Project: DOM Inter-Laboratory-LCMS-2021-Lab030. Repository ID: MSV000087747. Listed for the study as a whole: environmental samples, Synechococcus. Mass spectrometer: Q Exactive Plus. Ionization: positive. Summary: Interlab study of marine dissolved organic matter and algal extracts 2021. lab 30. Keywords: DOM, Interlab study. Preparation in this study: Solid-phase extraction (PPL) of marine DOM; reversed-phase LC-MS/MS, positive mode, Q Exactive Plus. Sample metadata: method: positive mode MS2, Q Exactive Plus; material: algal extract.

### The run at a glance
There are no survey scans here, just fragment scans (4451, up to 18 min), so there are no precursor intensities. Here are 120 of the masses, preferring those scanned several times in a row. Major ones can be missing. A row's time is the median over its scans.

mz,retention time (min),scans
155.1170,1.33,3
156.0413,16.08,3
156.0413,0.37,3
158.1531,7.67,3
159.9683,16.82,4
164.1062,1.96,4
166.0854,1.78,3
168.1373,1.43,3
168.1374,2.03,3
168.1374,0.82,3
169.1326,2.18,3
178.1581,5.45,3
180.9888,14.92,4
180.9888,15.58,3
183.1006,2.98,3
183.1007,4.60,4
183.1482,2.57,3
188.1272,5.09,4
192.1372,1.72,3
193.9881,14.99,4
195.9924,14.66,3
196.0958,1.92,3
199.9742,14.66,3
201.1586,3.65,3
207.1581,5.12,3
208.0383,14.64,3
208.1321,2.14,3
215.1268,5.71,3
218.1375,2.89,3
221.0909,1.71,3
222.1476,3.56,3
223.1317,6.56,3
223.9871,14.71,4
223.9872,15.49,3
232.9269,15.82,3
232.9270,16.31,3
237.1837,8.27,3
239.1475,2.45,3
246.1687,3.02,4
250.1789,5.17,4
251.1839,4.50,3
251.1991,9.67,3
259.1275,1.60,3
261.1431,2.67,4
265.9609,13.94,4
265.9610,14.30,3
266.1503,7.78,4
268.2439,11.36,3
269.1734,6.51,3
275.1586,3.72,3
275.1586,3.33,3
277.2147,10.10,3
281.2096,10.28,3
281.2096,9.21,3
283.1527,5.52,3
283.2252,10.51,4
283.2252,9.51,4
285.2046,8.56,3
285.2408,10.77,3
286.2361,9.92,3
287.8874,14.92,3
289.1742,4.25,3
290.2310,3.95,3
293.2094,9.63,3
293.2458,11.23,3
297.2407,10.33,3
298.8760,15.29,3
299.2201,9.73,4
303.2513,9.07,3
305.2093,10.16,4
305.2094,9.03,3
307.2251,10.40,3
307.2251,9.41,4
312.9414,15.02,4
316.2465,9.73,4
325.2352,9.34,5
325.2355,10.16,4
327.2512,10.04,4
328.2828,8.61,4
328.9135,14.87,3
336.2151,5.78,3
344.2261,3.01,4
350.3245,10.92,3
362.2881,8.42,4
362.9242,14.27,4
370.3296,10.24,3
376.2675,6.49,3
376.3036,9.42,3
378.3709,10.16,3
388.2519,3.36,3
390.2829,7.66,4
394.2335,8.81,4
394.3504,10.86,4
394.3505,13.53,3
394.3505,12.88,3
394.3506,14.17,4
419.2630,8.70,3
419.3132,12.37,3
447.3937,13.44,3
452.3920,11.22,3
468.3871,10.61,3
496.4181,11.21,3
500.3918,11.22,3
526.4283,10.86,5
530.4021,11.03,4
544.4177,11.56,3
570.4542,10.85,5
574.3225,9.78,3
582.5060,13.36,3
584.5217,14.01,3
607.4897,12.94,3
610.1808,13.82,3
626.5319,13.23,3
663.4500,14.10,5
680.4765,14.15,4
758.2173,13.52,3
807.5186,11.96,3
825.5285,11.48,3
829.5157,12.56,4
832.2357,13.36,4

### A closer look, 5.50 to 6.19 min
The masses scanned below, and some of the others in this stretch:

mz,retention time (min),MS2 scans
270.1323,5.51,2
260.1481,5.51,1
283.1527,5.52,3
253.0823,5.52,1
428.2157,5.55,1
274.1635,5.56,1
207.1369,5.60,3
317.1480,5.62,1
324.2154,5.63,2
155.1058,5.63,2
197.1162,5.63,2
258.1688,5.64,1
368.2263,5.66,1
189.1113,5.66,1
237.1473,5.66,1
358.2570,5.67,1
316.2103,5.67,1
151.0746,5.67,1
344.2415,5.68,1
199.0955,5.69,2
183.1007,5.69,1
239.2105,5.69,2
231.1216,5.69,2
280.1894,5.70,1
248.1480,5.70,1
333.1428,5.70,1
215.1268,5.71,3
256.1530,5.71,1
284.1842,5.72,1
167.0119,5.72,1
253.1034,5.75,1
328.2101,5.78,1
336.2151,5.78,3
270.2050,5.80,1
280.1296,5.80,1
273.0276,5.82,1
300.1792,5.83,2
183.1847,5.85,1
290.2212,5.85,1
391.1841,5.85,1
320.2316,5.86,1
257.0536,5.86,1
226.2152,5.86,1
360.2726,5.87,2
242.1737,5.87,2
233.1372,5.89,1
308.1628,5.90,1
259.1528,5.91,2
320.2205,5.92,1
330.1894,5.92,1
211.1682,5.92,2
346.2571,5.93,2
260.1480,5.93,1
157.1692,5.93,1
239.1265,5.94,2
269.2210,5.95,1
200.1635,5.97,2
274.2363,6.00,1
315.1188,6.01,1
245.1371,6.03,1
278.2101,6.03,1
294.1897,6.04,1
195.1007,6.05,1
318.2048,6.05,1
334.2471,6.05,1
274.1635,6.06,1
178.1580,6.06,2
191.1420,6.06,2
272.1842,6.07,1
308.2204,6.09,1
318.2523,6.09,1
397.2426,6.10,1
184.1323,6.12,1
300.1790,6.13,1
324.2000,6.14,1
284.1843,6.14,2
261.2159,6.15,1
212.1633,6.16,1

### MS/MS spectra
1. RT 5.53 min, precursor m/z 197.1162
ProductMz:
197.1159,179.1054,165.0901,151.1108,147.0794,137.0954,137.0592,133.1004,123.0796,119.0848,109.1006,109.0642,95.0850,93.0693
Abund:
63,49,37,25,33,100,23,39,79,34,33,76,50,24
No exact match. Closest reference: Methyl jasmonate, CCC=CCC1C(=O)CCC1CC(=O)OC ([M+H]+ 225.1485), shifted by -28.0313 (-C2H4). Formula C11H16O3, [M+H]+. The formula is firmer than the structure.
Peak assignments:
  93.0693 C7H9+
  95.0850 C7H11+
  109.0642 C7H9O+ loss of C4H8O2
  109.1006 C8H13+ loss of C3H4O3
  119.0848 C9H11+ loss of C2H6O3
  123.0796 C8H11O+ loss of C3H6O2
  133.1004 C10H13+ loss of CH2O2 + H2O
  137.0592 C8H9O2+ loss of C3H8O
  137.0954 C9H13O+ loss of C2H4O2
  147.0794 C10H11O+
  151.1108 C10H15O+ loss of CH2O2
  165.0901 C10H13O2+ loss of CH4O
  179.1054 C11H15O2+ loss of H2O
  197.1159 C11H17O3+ precursor

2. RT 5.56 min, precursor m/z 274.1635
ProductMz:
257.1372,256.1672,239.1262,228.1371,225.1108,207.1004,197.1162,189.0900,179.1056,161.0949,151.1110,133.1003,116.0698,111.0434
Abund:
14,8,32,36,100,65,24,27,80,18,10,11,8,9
The ion is C13H24NO5+. Estimated probability 1.00.
Peak assignments:
  111.0434 C6H7O2+
  133.1003 C10H13+
  151.1110 C10H15O+
  161.0949 C11H13O+
  179.1056 C11H15O2+
  189.0900 C12H13O2+
  197.1162 C11H17O3+ loss of C2H7NO2
  207.1004 C12H15O3+
  225.1108 C12H17O4+
  239.1262 C13H19O4+ loss of H2O + NH3
  257.1372 C13H21O5+ loss of NH3

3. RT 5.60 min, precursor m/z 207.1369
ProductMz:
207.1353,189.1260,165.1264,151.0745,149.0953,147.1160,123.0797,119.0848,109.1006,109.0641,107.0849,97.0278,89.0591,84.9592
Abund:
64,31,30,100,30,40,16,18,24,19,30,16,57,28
The ion is C13H19O2+. Estimated probability 0.99.
Peak assignments:
  97.0278 C5H5O2+
  107.0849 C8H11+
  109.0641 C7H9O+ loss of C6H10O
  109.1006 C8H13+ loss of C5H6O2
  119.0848 C9H11+ loss of C4H8O2
  123.0797 C8H11O+ loss of C5H8O
  147.1160 C11H15+ loss of C2H4O2
  149.0953 C10H13O+ loss of C3H6O
  151.0745 C9H11O2+ loss of C4H8
  165.1264 C11H17O+ loss of C2H2O
  189.1260 C13H17O+ loss of H2O
  207.1353 C13H19O2+ precursor

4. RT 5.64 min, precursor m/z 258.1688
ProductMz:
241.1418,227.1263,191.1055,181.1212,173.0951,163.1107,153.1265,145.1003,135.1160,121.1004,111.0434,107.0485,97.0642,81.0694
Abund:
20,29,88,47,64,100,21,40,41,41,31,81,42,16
The ion is C13H24NO4+. Estimated probability 1.00.
Peak assignments:
  81.0694 C6H9+
  97.0642 C6H9O+
  107.0485 C7H7O+
  111.0434 C6H7O2+
  121.1004 C9H13+
  135.1160 C10H15+
  145.1003 C11H13+
  153.1265 C10H17O+
  163.1107 C11H15O+
  173.0951 C12H13O+
  181.1212 C11H17O2+ loss of C2H7NO2
  191.1055 C12H15O2+
  227.1263 C12H19O4+ loss of CH5N
  241.1418 C13H21O4+ loss of NH3

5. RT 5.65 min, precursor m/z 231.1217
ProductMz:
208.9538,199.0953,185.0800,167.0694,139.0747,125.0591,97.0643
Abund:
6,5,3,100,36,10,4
C11H19O5+; most likely C11H18O5 as [M+H]+. No structure assigned. Estimated probability 0.95.
Peak assignments:
  125.0591 C7H9O2+
  139.0747 C8H11O2+ loss of C3H8O3
  167.0694 C9H11O3+
  199.0953 C10H15O4+ loss of CH4O

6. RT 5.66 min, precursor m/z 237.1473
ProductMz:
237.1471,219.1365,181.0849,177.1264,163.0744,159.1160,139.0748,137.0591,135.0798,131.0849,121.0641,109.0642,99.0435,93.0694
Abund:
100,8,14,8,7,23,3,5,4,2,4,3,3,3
The ion is C14H21O3+. Estimated probability 1.00.
Peak assignments:
  93.0694 C7H9+
  99.0435 C5H7O2+
  109.0642 C7H9O+
  121.0641 C8H9O+
  131.0849 C10H11+
  135.0798 C9H11O+
  137.0591 C8H9O2+
  139.0748 C8H11O2+ loss of C6H10O
  159.1160 C12H15+ loss of C2H6O3
  163.0744 C10H11O2+ loss of C4H10O
  177.1264 C12H17O+ loss of C2H4O2
  181.0849 C10H13O3+ loss of C4H8
  219.1365 C14H19O2+ loss of H2O
  237.1471 C14H21O3+ precursor

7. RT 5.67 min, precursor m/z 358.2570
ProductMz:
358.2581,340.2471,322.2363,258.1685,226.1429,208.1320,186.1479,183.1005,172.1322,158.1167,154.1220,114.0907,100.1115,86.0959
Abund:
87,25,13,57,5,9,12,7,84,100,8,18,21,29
The ion is C19H36NO5+. Estimated probability 0.94.
Peak assignments:
  86.0959 C5H12N+
  100.1115 C6H14N+
  114.0907 C6H12NO+
  154.1220 C9H16NO+
  158.1167 C8H16NO2+
  172.1322 C9H18NO2+
  183.1005 C10H15O3+
  186.1479 C10H20NO2+
  226.1429 C12H20NO3+
  258.1685 C13H24NO4+
  322.2363 C19H32NO3+ loss of 2 H2O
  340.2471 C19H34NO4+ loss of H2O
  358.2581 C19H36NO5+ precursor

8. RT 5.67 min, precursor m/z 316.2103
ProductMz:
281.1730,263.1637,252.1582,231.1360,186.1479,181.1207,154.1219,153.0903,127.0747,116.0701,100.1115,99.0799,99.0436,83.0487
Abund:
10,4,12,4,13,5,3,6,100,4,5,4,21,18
C16H30NO5+; most likely C16H26O5 as [M+NH4]+. No structure assigned. Estimated probability 0.92.
Peak assignments:
  83.0487 C5H7O+
  99.0436 C5H7O2+
  127.0747 C7H11O2+
  153.0903 C9H13O2+
  181.1207 C11H17O2+
  186.1479 C10H20NO2+
  252.1582 C14H22NO3+
  281.1730 C16H25O4+ loss of H2O + NH3

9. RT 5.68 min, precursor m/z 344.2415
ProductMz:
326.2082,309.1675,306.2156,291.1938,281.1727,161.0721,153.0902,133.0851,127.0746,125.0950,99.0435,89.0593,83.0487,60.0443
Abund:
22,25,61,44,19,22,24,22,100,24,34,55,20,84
Tentative composition C18H34NO5+. Estimated probability 0.77.
Peak assignments:
  83.0487 C5H7O+
  99.0435 C5H7O2+
  125.0950 C8H13O+
  127.0746 C7H11O2+
  153.0902 C9H13O2+
  281.1727 C16H25O4+
  291.1938 C18H27O3+ loss of 2 H2O + NH3

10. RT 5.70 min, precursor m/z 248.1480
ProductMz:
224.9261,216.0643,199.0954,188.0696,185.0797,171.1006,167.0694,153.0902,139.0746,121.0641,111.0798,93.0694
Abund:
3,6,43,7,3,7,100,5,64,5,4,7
Elutes with scan 5, and together they fit one molecule, C11H18O5, as [M+H]+ there and [M+NH4]+ here. So this ion is probably C11H22NO5+.
Peak assignments:
  93.0694 C7H9+
  111.0798 C7H11O+
  121.0641 C8H9O+
  139.0746 C8H11O2+
  153.0902 C9H13O2+
  167.0694 C9H11O3+
  171.1006 C9H15O3+ loss of C2H7NO2
  199.0954 C10H15O4+

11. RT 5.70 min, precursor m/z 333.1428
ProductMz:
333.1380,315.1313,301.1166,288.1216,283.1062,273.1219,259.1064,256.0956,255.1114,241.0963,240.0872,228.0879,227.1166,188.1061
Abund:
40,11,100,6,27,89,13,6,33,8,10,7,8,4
C17H21N2O5+; most likely C17H20N2O5 as [M+H]+. No structure assigned. Estimated probability 0.87.
Peak assignments:
  227.1166 C14H15N2O+
  240.0872 C14H12N2O2+•
  241.0963 C14H13N2O2+ loss of C3H8O3
  255.1114 C15H15N2O2+ loss of C2H6O3
  256.0956 C15H14NO3+ loss of C2H7NO2
  259.1064 C14H15N2O3+ loss of C3H6O2
  273.1219 C15H17N2O3+ loss of C2H4O2
  283.1062 C16H15N2O3+
  288.1216 C16H18NO4+ loss of CH3NO
  301.1166 C16H17N2O4+ loss of CH4O
  315.1313 C17H19N2O4+ loss of H2O

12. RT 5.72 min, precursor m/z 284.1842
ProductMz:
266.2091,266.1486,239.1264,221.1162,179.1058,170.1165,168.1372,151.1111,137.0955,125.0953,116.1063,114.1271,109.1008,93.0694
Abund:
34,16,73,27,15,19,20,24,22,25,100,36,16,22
The ion is C15H26NO4+. Estimated probability 1.00.
Peak assignments:
  93.0694 C7H9+
  109.1008 C8H13+
  125.0953 C8H13O+
  137.0955 C9H13O+
  151.1111 C10H15O+
  168.1372 C10H18NO+
  170.1165 C9H16NO2+
  179.1058 C11H15O2+
  221.1162 C13H17O3+
  239.1264 C13H19O4+ loss of C2H7N

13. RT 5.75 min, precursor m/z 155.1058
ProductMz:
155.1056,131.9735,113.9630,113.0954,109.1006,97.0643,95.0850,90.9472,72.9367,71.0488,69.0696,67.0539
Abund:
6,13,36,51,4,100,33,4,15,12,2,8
The ion is C9H15O2+. Estimated probability 1.00.
Peak assignments:
  67.0539 C5H7+ loss of C4H8O2
  71.0488 C4H7O+ loss of C5H8O
  95.0850 C7H11+ loss of C2H4O2
  97.0643 C6H9O+ loss of C3H6O
  113.0954 C7H13O+ loss of C2H2O
  155.1056 C9H15O2+ precursor

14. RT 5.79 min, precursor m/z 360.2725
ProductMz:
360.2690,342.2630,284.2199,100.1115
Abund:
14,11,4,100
C19H38NO5+; most likely C19H37NO5 as [M+H]+. No structure assigned. Estimated probability 0.83.
Peak assignments:
  100.1115 C6H14N+
  360.2690 C19H38NO5+ precursor

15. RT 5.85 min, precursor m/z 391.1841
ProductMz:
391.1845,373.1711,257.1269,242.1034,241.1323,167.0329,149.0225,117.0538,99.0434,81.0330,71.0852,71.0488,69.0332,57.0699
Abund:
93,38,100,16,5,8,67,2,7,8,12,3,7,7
C20H27N2O6+; most likely C20H26N2O6 as [M+H]+. No structure assigned. Estimated probability 0.76.
Peak assignments:
  57.0699 C4H9+
  69.0332 C4H5O+
  71.0852 C5H11+
  81.0330 C5H5O+
  99.0434 C5H7O2+
  149.0225 C8H5O3+
  167.0329 C8H7O4+
  241.1323 C15H17N2O+
  242.1034 C14H14N2O2+•
  257.1269 C15H17N2O2+
  391.1845 C20H27N2O6+ precursor

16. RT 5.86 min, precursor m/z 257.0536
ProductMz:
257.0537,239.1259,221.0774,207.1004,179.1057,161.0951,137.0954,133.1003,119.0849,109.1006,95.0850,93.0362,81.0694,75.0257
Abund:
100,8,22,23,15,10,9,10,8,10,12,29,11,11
C10H15ClNaO4+; most likely C10H15ClO4 as [M+Na]+. No structure assigned. This ion alone may not settle the call. Estimated probability 0.89.
Peak assignments:
  81.0694 C6H9+
  95.0850 C7H11+
  109.1006 C8H13+
  119.0849 C9H11+
  137.0954 C9H13O+
  221.0774 C10H14NaO4+ loss of HCl
  257.0537 C10H15ClNaO4+ precursor

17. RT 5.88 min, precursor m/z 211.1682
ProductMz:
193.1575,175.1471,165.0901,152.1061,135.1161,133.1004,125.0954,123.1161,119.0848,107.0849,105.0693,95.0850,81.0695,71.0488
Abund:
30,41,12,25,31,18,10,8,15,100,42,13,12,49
C13H23O2+; most likely C13H22O2 as [M+H]+. No structure assigned. Estimated probability 0.90.
Peak assignments:
  71.0488 C4H7O+
  81.0695 C6H9+
  95.0850 C7H11+
  105.0693 C8H9+
  107.0849 C8H11+
  123.1161 C9H15+ loss of C4H8O2
  125.0954 C8H13O+ loss of C5H10O
  133.1004 C10H13+
  135.1161 C10H15+ loss of C3H8O2
  175.1471 C13H19+ loss of 2 H2O
  193.1575 C13H21O+ loss of H2O
Structure candidates for C13H22O2 [M+H]+, most likely first:
  CC(=O)CCC=C(C)CCC(=O)C(C)C (in silico) 9%
  C=C1CCC(O)C(C)(C)C1CCC(C)=O 7%
  4-(4-hydroxy-2,6,6-trimethylcyclohexen-1-yl)butan-2-one, CC(=O)CCC1=C(C)CC(O)CC1(C)C 4%
  other 80%

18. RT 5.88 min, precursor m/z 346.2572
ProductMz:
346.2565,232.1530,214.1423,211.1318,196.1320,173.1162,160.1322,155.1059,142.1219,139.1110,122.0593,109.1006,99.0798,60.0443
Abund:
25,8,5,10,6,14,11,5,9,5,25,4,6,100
Best formula C18H35NO5 as [M+H]+; not identified further.
Peak assignments:
  60.0443 C2H6NO+
  99.0798 C6H11O+
  109.1006 C8H13+
  122.0593 C7H8NO+
  139.1110 C9H15O+
  142.1219 C8H16NO+
  155.1059 C9H15O2+
  160.1322 C8H18NO2+
  173.1162 C9H17O3+
  214.1423 C11H20NO3+
  232.1530 C11H22NO4+
  346.2565 C18H36NO5+ precursor

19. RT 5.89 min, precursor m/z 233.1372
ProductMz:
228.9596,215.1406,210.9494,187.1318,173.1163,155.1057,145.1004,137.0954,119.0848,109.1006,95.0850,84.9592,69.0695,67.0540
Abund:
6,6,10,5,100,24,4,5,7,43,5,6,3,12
C11H21O5+; most likely C11H20O5 as [M+H]+. No structure assigned. Estimated probability 0.88.
Peak assignments:
  67.0540 C5H7+
  95.0850 C7H11+
  109.1006 C8H13+
  119.0848 C9H11+
  137.0954 C9H13O+
  155.1057 C9H15O2+ loss of C2H6O3
  173.1163 C9H17O3+ loss of C2H4O2
  187.1318 C10H19O3+ loss of CH2O2

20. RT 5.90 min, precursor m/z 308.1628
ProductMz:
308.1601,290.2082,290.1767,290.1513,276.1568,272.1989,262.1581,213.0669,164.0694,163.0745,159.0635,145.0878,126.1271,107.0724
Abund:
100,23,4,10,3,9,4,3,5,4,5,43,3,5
Mass differences fit H2O to 290.1513. By mass alone: 126.1271 C8H16N+. No formula scored well. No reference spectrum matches.

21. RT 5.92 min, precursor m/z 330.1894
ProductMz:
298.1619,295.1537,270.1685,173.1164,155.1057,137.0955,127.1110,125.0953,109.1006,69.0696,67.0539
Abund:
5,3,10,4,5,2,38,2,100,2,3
The ion is C16H28NO6+. Estimated probability 1.00.
Peak assignments:
  109.1006 C8H13+
  127.1110 C8H15O+
  155.1057 C9H15O2+
  173.1164 C9H17O3+
  270.1685 C14H24NO4+ loss of C2H4O2

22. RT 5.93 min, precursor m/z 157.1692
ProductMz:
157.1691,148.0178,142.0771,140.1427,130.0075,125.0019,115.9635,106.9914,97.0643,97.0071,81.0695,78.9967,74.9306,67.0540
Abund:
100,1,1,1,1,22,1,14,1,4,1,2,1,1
By mass alone: 140.1427 C9H18N+. No formula scored well. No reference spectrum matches.

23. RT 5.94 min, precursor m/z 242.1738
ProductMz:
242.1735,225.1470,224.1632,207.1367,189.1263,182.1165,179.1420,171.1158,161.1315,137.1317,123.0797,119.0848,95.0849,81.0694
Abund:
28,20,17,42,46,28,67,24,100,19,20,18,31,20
The ion is C13H24NO3+. Estimated probability 0.99.
Peak assignments:
  81.0694 C6H9+
  95.0849 C7H11+
  119.0848 C9H11+
  123.0797 C8H11O+
  137.1317 C10H17+
  161.1315 C12H17+
  171.1158 C13H15+
  179.1420 C12H19O+ loss of CH5NO2
  182.1165 C10H16NO2+ loss of C3H8O
  189.1263 C13H17O+ loss of 2 H2O + NH3
  207.1367 C13H19O2+ loss of H2O + NH3
  224.1632 C13H22NO2+ loss of H2O
  225.1470 C13H21O3+ loss of NH3
  242.1735 C13H24NO3+ precursor

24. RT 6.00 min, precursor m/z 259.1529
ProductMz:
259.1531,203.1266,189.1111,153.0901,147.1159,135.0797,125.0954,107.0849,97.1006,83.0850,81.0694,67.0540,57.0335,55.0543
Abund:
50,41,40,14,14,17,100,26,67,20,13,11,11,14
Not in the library, but it fragments like Diethyl 2-methyl-3-oxosuccinate (CCOC(=O)C(=O)C(C)C(=O)OCC) offset by +56.0626 = +C4H8. Ion C13H23O5+, neutral C13H22O5. The scaffold is a hypothesis.
Peak assignments:
  55.0543 C4H7+
  57.0335 C3H5O+
  67.0540 C5H7+
  81.0694 C6H9+
  83.0850 C6H11+
  97.1006 C7H13+
  107.0849 C8H11+
  125.0954 C8H13O+
  135.0797 C9H11O+
  153.0901 C9H13O2+
  203.1266 C10H19O4+ loss of C3H4O
  259.1531 C13H23O5+ precursor

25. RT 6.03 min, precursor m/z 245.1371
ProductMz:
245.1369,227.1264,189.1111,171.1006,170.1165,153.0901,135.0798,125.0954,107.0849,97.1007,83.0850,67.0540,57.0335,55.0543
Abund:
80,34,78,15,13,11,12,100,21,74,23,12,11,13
The ion is C12H21O5+. Estimated probability 1.00.
Peak assignments:
  55.0543 C4H7+
  57.0335 C3H5O+
  67.0540 C5H7+
  83.0850 C6H11+
  97.1007 C7H13+
  107.0849 C8H11+
  125.0954 C8H13O+
  135.0798 C9H11O+
  153.0901 C9H13O2+ loss of C3H8O3
  171.1006 C9H15O3+ loss of C3H6O2
  189.1111 C9H17O4+ loss of C3H4O
  227.1264 C12H19O4+ loss of H2O
  245.1369 C12H21O5+ precursor

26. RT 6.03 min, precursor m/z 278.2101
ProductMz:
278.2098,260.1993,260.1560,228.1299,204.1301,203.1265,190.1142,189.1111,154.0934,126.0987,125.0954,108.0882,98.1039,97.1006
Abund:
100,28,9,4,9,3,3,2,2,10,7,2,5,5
Tentative composition C17H28NO2+.

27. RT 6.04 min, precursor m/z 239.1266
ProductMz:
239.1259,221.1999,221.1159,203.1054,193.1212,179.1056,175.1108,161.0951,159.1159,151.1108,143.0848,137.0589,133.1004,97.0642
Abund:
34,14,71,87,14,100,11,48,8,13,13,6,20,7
The ion is C13H19O4+. Estimated probability 1.00.
Peak assignments:
  97.0642 C6H9O+
  133.1004 C10H13+
  137.0589 C8H9O2+
  143.0848 C11H11+
  151.1108 C10H15O+ loss of C3H4O3
  159.1159 C12H15+ loss of CH4O4
  161.0951 C11H13O+ loss of C2H6O3
  175.1108 C12H15O+ loss of CH2O2 + H2O
  179.1056 C11H15O2+ loss of C2H4O2
  193.1212 C12H17O2+ loss of CH2O2
  203.1054 C13H15O2+ loss of 2 H2O
  221.1159 C13H17O3+ loss of H2O
  239.1259 C13H19O4+ precursor

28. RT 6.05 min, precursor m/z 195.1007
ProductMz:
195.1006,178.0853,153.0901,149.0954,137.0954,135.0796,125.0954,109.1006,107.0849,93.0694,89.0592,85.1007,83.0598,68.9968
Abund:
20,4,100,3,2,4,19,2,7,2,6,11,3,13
The ion is C11H15O3+. Estimated probability 1.00.
Peak assignments:
  68.9968 C3HO2+
  107.0849 C8H11+ loss of C3H4O3
  125.0954 C8H13O+ loss of C3H2O2
  153.0901 C9H13O2+ loss of C2H2O
  195.1006 C11H15O3+ precursor

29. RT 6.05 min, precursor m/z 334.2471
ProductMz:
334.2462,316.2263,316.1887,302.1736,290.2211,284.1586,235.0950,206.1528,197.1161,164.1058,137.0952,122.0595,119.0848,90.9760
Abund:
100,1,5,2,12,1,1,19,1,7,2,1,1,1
Tentative composition C19H32N3O2+. Estimated probability 0.51.
Peak assignments:
  119.0848 C9H11+
  122.0595 C7H8NO+
  137.0952 C9H13O+
  164.1058 C10H14NO+
  206.1528 C13H20NO+
  290.2211 C17H28N3O+ loss of C2H4O
  334.2462 C19H32N3O2+ precursor

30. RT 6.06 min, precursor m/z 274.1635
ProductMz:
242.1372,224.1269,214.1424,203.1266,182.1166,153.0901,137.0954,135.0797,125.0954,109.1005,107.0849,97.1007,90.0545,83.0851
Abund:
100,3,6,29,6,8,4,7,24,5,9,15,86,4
The ion is C13H24NO5+. Estimated probability 1.00.
Peak assignments:
  83.0851 C6H11+
  90.0545 C3H8NO2+
  97.1007 C7H13+
  107.0849 C8H11+
  109.1005 C8H13+
  125.0954 C8H13O+
  135.0797 C9H11O+
  153.0901 C9H13O2+
  182.1166 C10H16NO2+ loss of C3H8O3
  203.1266 C10H19O4+ loss of C3H5NO
  214.1424 C11H20NO3+ loss of C2H4O2
  242.1372 C12H20NO4+ loss of CH4O

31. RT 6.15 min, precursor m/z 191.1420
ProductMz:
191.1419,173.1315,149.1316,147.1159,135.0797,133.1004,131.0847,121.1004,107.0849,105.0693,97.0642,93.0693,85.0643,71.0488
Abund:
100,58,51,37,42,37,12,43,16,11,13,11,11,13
The ion is C13H19O+. Estimated probability 1.00.
Peak assignments:
  71.0488 C4H7O+
  85.0643 C5H9O+
  93.0693 C7H9+ loss of C6H10O
  97.0642 C6H9O+ loss of C7H10
  105.0693 C8H9+ loss of C5H10O
  107.0849 C8H11+ loss of C5H8O
  121.1004 C9H13+ loss of C4H6O
  131.0847 C10H11+ loss of C3H8O
  133.1004 C10H13+ loss of C3H6O
  135.0797 C9H11O+ loss of C4H8
  147.1159 C11H15+ loss of C2H4O
  149.1316 C11H17+ loss of C2H2O
  173.1315 C13H17+ loss of H2O
  191.1419 C13H19O+ precursor

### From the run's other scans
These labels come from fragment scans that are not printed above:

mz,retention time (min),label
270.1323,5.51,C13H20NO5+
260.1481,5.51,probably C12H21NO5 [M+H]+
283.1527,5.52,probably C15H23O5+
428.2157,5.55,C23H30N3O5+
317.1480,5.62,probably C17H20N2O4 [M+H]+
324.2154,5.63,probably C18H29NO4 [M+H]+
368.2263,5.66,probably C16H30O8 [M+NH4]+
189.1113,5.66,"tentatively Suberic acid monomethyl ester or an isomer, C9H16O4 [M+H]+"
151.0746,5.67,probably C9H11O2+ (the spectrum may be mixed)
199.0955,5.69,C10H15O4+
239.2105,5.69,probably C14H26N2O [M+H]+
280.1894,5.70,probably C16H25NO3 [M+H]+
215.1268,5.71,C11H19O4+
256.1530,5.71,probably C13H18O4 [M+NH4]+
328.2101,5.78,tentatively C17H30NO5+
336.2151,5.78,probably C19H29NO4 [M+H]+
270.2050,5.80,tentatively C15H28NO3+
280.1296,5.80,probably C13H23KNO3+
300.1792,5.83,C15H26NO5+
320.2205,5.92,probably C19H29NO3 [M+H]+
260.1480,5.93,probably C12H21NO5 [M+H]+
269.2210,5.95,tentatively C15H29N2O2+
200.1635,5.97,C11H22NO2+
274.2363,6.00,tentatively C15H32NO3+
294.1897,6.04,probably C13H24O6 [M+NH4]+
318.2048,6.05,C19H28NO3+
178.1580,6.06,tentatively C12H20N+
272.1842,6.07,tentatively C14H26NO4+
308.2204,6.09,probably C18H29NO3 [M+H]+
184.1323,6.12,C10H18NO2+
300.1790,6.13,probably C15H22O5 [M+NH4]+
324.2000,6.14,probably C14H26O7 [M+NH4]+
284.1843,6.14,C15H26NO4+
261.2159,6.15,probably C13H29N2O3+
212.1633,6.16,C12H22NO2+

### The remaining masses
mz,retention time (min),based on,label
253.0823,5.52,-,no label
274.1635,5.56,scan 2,C13H24NO5+
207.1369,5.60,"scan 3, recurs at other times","C13H19O2+ (perhaps background, or a peak's tail)"
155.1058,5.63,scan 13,C9H15O2+
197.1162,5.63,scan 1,probably C11H16O3 [M+H]+
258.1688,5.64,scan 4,C13H24NO4+
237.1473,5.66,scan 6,C14H21O3+
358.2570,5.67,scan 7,C19H36NO5+
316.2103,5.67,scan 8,probably C16H26O5 [M+NH4]+
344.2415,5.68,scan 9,tentatively C18H34NO5+
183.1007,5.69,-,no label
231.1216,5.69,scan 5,probably C11H18O5 [M+H]+
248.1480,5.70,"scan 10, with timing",probably [M+NH4]+ of the molecule that gives 231.1216 (C11H18O5)
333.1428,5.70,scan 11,probably C17H20N2O5 [M+H]+
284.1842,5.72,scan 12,C15H26NO4+
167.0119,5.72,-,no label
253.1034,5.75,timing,probably [M+Na]+ of the molecule that gives 231.1216 (C11H18O5)
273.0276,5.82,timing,probably [M+K]+ of the molecule that gives 257.0536 (C10H15ClO4)
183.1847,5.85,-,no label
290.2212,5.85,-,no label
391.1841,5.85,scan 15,probably C20H26N2O6 [M+H]+
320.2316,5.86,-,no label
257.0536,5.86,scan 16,probably C10H15ClO4 [M+Na]+
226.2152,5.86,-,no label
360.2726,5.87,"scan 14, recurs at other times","probably C19H37NO5 [M+H]+ (perhaps background, or a peak's tail)"
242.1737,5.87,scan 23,C13H24NO3+
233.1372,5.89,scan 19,probably C11H20O5 [M+H]+
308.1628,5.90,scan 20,no label
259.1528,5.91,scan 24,C13H23O5+
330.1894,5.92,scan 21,C16H28NO6+
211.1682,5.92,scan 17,probably C13H22O2 [M+H]+
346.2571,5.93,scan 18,probably C18H35NO5 [M+H]+
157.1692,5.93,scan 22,no label
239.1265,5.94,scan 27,C13H19O4+
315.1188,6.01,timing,probably [M+K]+ of the molecule that gives 294.1897 (C13H24O6)
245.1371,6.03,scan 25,C12H21O5+
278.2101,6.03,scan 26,tentatively C17H28NO2+
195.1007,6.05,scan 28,C11H15O3+
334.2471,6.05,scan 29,tentatively C19H32N3O2+
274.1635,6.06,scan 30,C13H24NO5+
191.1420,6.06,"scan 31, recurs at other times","C13H19O+ (perhaps background, or a peak's tail)"
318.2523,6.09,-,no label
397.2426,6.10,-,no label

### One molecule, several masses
- At 5.69 min, 3 masses probably come from one molecule, C11H18O5: 231.1216 [M+H]+, 253.1034 [M+Na]+ and 248.1480 [M+NH4]+.
- At 5.86 min, 2 masses probably come from one molecule, C10H15ClO4: 257.0536 [M+Na]+ and 273.0276 [M+K]+.
- At 6.04 min, 2 masses probably come from one molecule, C13H24O6: 294.1897 [M+NH4]+ and 315.1188 [M+K]+.